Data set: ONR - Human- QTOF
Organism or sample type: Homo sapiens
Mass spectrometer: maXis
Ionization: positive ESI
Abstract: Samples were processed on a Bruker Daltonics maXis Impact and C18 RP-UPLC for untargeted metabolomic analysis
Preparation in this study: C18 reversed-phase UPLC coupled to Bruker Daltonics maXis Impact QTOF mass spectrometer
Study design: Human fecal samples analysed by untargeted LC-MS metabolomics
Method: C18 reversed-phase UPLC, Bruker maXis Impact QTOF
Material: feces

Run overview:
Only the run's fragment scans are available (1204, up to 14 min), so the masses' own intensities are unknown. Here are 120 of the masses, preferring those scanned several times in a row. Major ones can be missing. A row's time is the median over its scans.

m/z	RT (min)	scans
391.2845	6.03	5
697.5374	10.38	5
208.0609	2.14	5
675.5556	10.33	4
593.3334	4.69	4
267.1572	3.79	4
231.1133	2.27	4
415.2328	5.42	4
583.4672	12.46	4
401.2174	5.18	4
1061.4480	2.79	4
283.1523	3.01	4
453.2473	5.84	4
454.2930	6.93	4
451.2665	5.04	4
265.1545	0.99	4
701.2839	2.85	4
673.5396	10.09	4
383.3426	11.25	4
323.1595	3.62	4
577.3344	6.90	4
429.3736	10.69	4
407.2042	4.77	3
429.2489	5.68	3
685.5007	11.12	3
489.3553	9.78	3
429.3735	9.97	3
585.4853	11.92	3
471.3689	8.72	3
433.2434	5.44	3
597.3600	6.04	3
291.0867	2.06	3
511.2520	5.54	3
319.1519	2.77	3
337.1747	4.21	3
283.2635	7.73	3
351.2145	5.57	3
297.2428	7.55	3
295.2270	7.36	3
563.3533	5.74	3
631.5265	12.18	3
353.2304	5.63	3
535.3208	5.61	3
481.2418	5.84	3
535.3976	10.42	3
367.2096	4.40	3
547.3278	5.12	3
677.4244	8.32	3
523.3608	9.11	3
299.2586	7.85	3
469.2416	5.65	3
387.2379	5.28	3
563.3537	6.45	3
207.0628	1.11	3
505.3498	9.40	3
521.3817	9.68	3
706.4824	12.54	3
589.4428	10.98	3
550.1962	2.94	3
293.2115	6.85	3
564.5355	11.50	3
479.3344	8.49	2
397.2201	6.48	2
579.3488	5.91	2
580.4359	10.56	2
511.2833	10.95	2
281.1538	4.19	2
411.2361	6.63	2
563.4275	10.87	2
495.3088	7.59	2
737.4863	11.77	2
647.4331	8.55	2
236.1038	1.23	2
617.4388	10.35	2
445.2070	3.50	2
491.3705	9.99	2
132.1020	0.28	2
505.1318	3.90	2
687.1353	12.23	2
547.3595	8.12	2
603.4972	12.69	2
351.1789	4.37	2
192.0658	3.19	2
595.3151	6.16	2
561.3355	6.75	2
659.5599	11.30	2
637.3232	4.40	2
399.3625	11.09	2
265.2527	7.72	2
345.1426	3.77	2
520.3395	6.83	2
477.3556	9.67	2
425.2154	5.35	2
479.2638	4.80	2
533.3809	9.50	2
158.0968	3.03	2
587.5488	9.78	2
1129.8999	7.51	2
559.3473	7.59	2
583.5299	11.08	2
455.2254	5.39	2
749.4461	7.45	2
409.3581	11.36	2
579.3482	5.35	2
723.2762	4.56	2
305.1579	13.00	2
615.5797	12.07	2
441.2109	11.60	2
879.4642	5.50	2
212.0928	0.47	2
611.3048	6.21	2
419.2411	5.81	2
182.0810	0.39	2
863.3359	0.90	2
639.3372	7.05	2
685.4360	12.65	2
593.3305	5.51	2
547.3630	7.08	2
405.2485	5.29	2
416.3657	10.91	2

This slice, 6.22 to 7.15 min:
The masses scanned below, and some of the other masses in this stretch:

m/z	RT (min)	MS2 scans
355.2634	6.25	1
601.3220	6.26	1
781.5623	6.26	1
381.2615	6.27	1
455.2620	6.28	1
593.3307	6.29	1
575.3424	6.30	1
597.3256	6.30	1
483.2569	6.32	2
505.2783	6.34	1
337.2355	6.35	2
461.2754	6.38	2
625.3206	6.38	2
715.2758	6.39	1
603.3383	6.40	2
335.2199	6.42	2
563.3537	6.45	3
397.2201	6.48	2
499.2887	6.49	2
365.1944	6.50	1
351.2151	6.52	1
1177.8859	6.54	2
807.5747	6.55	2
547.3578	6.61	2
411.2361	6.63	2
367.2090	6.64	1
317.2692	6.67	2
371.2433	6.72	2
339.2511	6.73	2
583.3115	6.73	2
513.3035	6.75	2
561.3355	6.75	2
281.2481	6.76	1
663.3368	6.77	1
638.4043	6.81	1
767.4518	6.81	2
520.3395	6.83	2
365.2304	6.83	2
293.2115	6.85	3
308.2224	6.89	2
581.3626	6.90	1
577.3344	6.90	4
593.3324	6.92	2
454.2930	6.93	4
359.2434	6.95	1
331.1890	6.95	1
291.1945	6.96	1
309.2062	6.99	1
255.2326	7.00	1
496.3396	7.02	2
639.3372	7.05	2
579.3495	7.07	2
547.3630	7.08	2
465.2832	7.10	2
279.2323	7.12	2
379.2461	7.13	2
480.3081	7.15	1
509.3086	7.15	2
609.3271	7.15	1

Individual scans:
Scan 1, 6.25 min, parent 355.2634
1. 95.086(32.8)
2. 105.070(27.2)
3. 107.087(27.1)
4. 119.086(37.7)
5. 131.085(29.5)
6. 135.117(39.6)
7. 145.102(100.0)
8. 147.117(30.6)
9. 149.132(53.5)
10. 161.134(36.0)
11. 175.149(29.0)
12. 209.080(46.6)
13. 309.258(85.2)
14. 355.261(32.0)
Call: Ion formula C24H35O2+; adduct and structure open. Class: Steroids and steroid derivatives. Possibly formed in the source.
Peak formulas, by exact mass:
  m/z 95.086 C7H11+
  m/z 105.070 C8H9+
  m/z 107.087 C8H11+
  m/z 119.086 C9H11+
  m/z 131.085 C10H11+
  m/z 135.117 C10H15+
  m/z 145.102 C11H13+
  m/z 147.117 C11H15+
  m/z 149.132 C11H17+
  m/z 175.149 C13H19+
  m/z 309.258 C23H33+
  m/z 355.261 precursor

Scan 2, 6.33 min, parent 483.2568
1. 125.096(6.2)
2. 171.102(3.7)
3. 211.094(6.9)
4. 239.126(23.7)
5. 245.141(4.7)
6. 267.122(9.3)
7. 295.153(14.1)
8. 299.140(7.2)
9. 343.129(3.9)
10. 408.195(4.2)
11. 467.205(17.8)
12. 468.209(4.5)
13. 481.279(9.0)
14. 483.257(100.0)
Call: C23H40NaO9+; most likely C23H40O9 as [M+Na]+. No structure assigned. Class: Glycerolipids.
Peak formulas, by exact mass:
  m/z 125.096 C8H13O+
  m/z 171.102 C9H15O3+
  m/z 211.094 C9H16NaO4+
  m/z 239.126 C11H20NaO4+
  m/z 295.153 C14H24NaO5+
  m/z 483.257 precursor

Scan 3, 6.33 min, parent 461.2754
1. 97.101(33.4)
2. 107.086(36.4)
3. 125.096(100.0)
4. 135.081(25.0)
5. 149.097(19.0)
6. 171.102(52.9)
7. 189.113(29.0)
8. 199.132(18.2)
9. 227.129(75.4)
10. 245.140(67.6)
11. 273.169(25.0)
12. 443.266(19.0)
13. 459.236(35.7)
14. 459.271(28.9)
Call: Elutes with scan 2, and together they fit one molecule, C23H40O9, as [M+Na]+ there and [M+H]+ here. That would make the ion C23H41O9+.
Peak formulas, by exact mass:
  m/z 97.101 C7H13+
  m/z 107.086 C8H11+
  m/z 125.096 C8H13O+
  m/z 135.081 C9H11O+
  m/z 149.097 C10H13O+
  m/z 171.102 C9H15O3+
  m/z 189.113 C9H17O4+
  m/z 227.129 C12H19O4+
  m/z 273.169 C14H25O5+
  m/z 443.266 C23H39O8+

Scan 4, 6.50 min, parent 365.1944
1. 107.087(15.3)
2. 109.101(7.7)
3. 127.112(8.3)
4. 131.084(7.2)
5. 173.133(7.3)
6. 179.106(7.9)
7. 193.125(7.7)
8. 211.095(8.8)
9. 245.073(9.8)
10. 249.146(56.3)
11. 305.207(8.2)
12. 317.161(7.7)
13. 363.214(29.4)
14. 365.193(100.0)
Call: Ion formula probably C18H30NaO6+.
Peak formulas, by exact mass:
  m/z 107.087 C8H11+
  m/z 109.101 C8H13+
  m/z 127.112 C8H15O+
  m/z 173.133 C13H17+
  m/z 179.106 C11H15O2+
  m/z 211.095 C9H16NaO4+
  m/z 249.146 C13H22NaO3+
  m/z 365.193 precursor

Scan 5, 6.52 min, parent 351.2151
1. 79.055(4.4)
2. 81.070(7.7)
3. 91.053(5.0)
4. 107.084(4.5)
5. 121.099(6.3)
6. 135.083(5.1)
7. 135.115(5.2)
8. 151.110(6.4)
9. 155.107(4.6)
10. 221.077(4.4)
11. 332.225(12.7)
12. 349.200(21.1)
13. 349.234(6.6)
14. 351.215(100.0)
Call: Low-mass fragments fit 155.107 C9H15O2+, 81.070 C6H9+, 79.055 C6H7+.

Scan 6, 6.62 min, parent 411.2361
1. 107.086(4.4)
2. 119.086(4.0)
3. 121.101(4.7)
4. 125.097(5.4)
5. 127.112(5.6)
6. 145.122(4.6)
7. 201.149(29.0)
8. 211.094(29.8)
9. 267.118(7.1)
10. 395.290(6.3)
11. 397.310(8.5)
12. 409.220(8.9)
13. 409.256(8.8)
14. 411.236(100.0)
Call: Ion formula probably C20H36NaO7+.
Peak formulas, by exact mass:
  m/z 107.086 C8H11+
  m/z 119.086 C9H11+
  m/z 121.101 C9H13+
  m/z 125.097 C8H13O+
  m/z 127.112 C8H15O+
  m/z 145.122 C8H17O2+
  m/z 201.149 C11H21O3+
  m/z 211.094 C9H16NaO4+
  m/z 411.236 precursor

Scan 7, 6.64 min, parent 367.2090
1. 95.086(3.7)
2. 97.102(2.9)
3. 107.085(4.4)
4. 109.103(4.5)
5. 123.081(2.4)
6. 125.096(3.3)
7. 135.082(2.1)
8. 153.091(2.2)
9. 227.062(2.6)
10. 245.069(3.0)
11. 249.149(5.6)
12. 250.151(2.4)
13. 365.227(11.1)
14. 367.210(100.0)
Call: Ion formula probably C18H32NaO6+. The call may need more than this one scan.

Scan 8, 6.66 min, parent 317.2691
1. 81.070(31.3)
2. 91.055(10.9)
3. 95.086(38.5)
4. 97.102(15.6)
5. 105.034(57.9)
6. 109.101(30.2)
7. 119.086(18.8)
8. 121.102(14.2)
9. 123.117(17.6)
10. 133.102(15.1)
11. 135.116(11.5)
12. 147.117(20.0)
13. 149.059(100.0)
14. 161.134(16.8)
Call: Ion formula C18H37O4+; adduct and structure open. Class: Fatty Acyls.
Peak formulas, by exact mass:
  m/z 81.070 C6H9+
  m/z 95.086 C7H11+
  m/z 97.102 C7H13+
  m/z 109.101 C8H13+
  m/z 119.086 C9H11+
  m/z 123.117 C9H15+
  m/z 133.102 C10H13+
  m/z 135.116 C10H15+
  m/z 147.117 C11H15+

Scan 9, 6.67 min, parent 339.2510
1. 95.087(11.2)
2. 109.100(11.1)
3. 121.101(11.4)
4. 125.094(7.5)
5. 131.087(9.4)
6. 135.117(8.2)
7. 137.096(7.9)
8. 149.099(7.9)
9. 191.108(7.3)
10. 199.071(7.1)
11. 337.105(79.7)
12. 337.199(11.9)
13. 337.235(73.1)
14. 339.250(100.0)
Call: Ion formula probably C18H36NaO4+.

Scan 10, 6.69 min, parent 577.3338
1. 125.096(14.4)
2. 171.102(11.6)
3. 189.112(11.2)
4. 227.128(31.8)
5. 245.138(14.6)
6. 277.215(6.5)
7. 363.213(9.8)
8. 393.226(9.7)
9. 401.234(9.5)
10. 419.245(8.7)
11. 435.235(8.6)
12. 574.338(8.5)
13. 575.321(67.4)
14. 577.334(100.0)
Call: Low-mass fragments fit 171.102 C9H15O3+.

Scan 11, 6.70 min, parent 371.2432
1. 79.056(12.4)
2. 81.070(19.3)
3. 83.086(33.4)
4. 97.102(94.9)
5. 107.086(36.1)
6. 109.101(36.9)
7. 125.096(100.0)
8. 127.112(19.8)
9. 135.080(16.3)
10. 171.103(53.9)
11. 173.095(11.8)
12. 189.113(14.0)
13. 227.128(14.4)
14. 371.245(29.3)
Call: C20H35O6+; most likely C20H34O6 as [M+H]+. No structure assigned.
Peak formulas, by exact mass:
  m/z 81.070 C6H9+
  m/z 83.086 C6H11+
  m/z 97.102 C7H13+
  m/z 107.086 C8H11+
  m/z 109.101 C8H13+
  m/z 125.096 C8H13O+
  m/z 127.112 C8H15O+
  m/z 135.080 C9H11O+
  m/z 189.113 C9H17O4+
  m/z 227.128 C12H19O4+
  m/z 371.245 precursor

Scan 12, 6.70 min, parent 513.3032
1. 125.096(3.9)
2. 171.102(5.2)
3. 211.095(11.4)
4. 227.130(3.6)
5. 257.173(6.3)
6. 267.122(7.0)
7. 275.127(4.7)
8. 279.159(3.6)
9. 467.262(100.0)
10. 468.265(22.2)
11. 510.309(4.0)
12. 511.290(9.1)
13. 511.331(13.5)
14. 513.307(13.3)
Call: Losses from the precursor: C2H6O to 467.262. Low-mass fragments fit 171.102 C9H15O3+. Formula candidates: C25H46NaO9+ 0.11.

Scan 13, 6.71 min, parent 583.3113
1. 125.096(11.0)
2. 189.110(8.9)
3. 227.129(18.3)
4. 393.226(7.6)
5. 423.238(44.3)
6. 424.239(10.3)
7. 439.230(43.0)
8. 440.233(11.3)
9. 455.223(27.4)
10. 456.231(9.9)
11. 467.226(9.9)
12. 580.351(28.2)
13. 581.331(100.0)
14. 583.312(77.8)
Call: Low-mass fragments fit 125.096 C8H13O+.

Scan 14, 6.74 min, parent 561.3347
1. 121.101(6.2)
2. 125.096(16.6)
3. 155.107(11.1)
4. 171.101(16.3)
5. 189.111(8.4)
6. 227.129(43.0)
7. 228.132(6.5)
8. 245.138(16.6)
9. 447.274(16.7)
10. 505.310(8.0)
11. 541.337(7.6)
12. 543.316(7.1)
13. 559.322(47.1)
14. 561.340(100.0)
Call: Low-mass fragments fit 155.107 C9H15O2+, 125.096 C8H13O+, 121.101 C9H13+.

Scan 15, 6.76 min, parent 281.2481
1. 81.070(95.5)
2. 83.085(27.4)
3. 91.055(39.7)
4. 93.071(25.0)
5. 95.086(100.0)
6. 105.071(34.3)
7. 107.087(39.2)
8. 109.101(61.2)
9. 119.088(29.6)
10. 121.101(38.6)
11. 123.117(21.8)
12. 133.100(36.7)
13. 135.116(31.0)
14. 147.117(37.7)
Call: Low-mass fragments fit 123.117 C9H15+, 109.101 C8H13+, 95.086 C7H11+, 81.070 C6H9+. Formula candidates: C18H33O2+ 0.48.

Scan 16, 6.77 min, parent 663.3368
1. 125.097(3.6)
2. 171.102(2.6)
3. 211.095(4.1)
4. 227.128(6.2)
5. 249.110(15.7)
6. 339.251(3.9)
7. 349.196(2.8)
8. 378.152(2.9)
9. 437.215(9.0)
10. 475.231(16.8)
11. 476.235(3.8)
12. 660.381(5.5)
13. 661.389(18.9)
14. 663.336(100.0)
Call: Low-mass fragments fit 125.097 C8H13O+.

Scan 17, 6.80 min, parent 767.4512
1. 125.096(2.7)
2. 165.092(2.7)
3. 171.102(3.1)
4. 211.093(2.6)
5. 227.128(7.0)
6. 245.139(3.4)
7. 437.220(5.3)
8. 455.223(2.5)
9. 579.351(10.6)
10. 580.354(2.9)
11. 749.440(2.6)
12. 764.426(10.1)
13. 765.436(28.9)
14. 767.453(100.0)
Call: Low-mass fragments fit 171.102 C9H15O3+.

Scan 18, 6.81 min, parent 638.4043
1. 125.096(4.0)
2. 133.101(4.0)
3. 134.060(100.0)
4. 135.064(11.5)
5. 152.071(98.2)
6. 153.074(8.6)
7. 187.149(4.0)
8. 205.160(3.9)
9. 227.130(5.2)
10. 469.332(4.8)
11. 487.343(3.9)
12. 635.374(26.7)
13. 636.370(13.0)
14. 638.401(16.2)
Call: C38H56NO7+; most likely C38H55NO7 as [M+H]+. No structure assigned. Class: Prenol lipids.
Peak formulas, by exact mass:
  m/z 125.096 C8H13O+
  m/z 133.101 C10H13+
  m/z 134.060 C8H8NO+
  m/z 152.071 C8H10NO2+
  m/z 187.149 C14H19+
  m/z 469.332 C30H45O4+
  m/z 638.401 precursor
Structure candidates for C38H55NO7 [M+H]+, most likely first:
  CNc1ccccc1C(=O)OC1CC2(C)C(O)CC3(C)C(C(=O)CC4C5(C)CCC(O)C(C)(CO)C5CCC43C)C2CC1(C)C=O 0.44
  CNc1ccccc1C(=O)OC1CC2(C)C(O)CC3(C)C4(C)CCC5C(C)(CO)C(O)CCC5(C)C4CC4OC43C2CC1(C)C=O 0.18
  not listed 0.38

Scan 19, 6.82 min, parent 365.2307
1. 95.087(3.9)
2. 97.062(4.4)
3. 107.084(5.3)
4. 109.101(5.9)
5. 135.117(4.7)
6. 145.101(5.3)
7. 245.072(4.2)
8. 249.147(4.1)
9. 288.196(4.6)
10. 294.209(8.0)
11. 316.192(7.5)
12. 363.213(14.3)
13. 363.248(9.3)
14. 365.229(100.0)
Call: Ion formula probably C19H34NaO5+.

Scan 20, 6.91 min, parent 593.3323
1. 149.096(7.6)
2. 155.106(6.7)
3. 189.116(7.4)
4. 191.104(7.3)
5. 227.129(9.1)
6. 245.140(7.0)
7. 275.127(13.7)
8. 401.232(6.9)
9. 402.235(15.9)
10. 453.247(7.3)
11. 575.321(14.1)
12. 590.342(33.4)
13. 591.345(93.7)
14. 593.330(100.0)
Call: Losses from the precursor: H2O to 575.321.

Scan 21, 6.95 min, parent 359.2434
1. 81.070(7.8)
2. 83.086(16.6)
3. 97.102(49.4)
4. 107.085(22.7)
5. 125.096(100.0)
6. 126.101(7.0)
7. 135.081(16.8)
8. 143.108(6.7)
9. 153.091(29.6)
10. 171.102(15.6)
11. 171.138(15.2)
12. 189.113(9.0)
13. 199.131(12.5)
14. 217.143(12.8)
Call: C19H35O6+; most likely C19H34O6 as [M+H]+. No structure assigned. Class: Fatty Acyls.
Peak formulas, by exact mass:
  m/z 81.070 C6H9+
  m/z 83.086 C6H11+
  m/z 97.102 C7H13+
  m/z 107.085 C8H11+
  m/z 125.096 C8H13O+
  m/z 135.081 C9H11O+
  m/z 153.091 C9H13O2+
  m/z 171.102 C9H15O3+
  m/z 171.138 C10H19O2+
  m/z 189.113 C9H17O4+
  m/z 217.143 C11H21O4+
Structure candidates for C19H34O6 [M+H]+, most likely first:
  CCOC(=O)CCCCCCCC(=O)OCCCCCCCC(=O)O (in silico) 0.15
  CCOC(=O)CCCCCCCOC(=O)CCCCCCCC(=O)O (in silico) 0.04
  not listed 0.81

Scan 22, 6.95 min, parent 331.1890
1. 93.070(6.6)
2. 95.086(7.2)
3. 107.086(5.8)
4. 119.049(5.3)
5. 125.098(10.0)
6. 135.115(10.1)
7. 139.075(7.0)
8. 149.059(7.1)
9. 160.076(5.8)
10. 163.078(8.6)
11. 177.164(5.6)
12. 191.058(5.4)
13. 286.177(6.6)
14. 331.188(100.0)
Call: Ion formula probably C18H28NaO4+. A better scan would help confirm this.
Peak formulas, by exact mass:
  m/z 93.070 C7H9+
  m/z 95.086 C7H11+
  m/z 107.086 C8H11+
  m/z 119.049 C8H7O+
  m/z 139.075 C8H11O2+
  m/z 149.059 C9H9O2+
  m/z 177.164 C13H21+
  m/z 331.188 precursor

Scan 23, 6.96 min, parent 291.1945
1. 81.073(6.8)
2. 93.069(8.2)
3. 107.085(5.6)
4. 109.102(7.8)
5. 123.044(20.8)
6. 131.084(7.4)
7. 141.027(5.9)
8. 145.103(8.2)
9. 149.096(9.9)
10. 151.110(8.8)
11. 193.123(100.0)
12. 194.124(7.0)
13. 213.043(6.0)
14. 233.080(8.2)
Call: Ion formula probably C18H27O3+. A better scan would help confirm this.
Peak formulas, by exact mass:
  m/z 93.069 C7H9+
  m/z 107.085 C8H11+
  m/z 123.044 C7H7O2+
  m/z 149.096 C10H13O+
  m/z 193.123 C12H17O2+

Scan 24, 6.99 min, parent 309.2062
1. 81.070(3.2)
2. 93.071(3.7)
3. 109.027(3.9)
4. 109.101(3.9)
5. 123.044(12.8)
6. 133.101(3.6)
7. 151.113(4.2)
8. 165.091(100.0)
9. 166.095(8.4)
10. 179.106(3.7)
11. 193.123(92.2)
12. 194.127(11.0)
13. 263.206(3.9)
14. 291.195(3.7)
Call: Ion formula C18H29O4+; adduct and structure open.
Peak formulas, by exact mass:
  m/z 123.044 C7H7O2+
  m/z 151.113 C10H15O+
  m/z 165.091 C10H13O2+
  m/z 193.123 C12H17O2+

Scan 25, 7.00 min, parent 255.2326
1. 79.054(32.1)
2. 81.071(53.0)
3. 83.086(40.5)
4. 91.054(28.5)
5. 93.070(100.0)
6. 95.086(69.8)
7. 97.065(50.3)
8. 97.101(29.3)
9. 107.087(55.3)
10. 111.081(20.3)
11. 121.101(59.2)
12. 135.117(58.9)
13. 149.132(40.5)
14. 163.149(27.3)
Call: Ion formula C16H31O2+; adduct and structure open. Class: Fatty Acyls.
Peak formulas, by exact mass:
  m/z 79.054 C6H7+
  m/z 81.071 C6H9+
  m/z 83.086 C6H11+
  m/z 91.054 C7H7+
  m/z 93.070 C7H9+
  m/z 95.086 C7H11+
  m/z 97.065 C6H9O+
  m/z 97.101 C7H13+
  m/z 107.087 C8H11+
  m/z 111.081 C7H11O+
  m/z 121.101 C9H13+
  m/z 135.117 C10H15+

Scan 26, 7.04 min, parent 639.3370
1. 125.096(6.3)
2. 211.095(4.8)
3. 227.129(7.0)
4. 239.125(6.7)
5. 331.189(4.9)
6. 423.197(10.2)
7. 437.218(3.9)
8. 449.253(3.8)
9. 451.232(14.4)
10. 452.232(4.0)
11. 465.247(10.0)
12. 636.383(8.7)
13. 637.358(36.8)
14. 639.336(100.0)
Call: Unknown.

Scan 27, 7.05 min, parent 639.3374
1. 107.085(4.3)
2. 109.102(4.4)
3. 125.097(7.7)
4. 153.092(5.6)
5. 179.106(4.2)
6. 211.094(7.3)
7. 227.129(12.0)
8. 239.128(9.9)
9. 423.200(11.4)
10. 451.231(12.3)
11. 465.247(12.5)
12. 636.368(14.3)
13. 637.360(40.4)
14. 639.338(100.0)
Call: Low-mass fragments fit 153.092 C9H13O2+, 109.102 C8H13+, 107.085 C8H11+.

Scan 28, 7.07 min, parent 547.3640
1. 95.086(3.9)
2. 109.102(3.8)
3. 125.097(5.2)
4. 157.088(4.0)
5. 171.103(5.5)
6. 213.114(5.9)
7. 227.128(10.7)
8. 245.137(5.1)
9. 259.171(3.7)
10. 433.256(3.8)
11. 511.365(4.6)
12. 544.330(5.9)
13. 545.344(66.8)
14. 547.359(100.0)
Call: Low-mass fragments fit 109.102 C8H13+, 95.086 C7H11+.

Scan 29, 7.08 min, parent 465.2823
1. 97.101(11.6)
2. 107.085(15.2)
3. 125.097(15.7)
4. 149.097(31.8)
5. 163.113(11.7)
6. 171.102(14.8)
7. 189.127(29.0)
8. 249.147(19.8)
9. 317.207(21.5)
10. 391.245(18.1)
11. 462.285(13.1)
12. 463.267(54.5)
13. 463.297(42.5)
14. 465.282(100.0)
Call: Low-mass fragments fit 171.102 C9H15O3+, 163.113 C11H15O+, 149.097 C10H13O+, 125.097 C8H13O+, 107.085 C8H11+.

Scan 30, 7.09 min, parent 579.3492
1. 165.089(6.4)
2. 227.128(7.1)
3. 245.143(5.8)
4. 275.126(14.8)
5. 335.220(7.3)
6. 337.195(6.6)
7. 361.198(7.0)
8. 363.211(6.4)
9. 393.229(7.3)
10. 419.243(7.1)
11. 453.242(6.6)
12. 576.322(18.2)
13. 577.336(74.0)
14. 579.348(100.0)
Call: No confident match or formula.

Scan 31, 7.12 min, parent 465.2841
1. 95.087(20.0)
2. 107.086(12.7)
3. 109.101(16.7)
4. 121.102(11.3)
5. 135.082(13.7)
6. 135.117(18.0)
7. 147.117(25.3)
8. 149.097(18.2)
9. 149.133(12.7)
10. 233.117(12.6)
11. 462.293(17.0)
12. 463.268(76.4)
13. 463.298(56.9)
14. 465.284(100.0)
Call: Ion formula probably C26H41O7+.

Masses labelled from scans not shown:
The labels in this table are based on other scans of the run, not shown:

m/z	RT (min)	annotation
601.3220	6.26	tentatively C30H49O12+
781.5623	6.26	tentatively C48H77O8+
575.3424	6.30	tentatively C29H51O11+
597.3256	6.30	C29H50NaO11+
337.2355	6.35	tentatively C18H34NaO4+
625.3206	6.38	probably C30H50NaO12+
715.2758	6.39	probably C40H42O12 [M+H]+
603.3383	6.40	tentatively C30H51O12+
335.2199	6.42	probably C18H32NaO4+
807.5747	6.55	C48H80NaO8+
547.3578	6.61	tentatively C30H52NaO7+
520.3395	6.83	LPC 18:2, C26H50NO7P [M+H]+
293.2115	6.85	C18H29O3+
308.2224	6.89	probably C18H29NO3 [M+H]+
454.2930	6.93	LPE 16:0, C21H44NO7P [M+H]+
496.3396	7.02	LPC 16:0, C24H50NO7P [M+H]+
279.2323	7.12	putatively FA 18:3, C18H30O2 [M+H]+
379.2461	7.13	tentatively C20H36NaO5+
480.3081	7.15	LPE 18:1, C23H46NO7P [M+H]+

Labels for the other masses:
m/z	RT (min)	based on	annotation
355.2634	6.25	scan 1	C24H35O2+
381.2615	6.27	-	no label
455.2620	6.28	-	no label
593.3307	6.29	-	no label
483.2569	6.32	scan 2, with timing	probably [M+Na]+ of the molecule that gives 461.2754 (C23H40O9)
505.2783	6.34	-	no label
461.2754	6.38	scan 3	probably C23H40O9 [M+H]+
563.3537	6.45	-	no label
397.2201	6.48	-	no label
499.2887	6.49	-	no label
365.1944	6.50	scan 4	tentatively C18H30NaO6+
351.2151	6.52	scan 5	no label
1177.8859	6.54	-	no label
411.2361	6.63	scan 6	tentatively C20H36NaO7+
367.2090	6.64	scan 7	tentatively C18H32NaO6+
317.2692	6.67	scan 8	C18H37O4+
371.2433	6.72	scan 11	probably C20H34O6 [M+H]+
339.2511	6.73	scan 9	tentatively C18H36NaO4+
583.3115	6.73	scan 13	no label
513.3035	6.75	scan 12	no label
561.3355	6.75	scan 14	no label
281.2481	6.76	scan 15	no label
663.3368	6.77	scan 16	no label
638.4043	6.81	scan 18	probably C38H55NO7 [M+H]+
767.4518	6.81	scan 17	no label
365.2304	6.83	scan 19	tentatively C19H34NaO5+
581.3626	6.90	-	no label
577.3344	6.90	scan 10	no label
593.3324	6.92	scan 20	no label
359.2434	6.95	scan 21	probably C19H34O6 [M+H]+
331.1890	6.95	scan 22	tentatively C18H28NaO4+
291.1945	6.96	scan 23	tentatively C18H27O3+
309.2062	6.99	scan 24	C18H29O4+
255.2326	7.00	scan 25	C16H31O2+
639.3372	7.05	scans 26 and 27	no label
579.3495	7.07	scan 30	no label
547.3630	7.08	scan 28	no label
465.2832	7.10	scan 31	tentatively C26H41O7+
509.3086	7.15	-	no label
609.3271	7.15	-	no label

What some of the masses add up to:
- At 6.38 min, 2 masses probably come from one molecule, C23H40O9: 461.2754 [M+H]+ and 483.2569 [M+Na]+.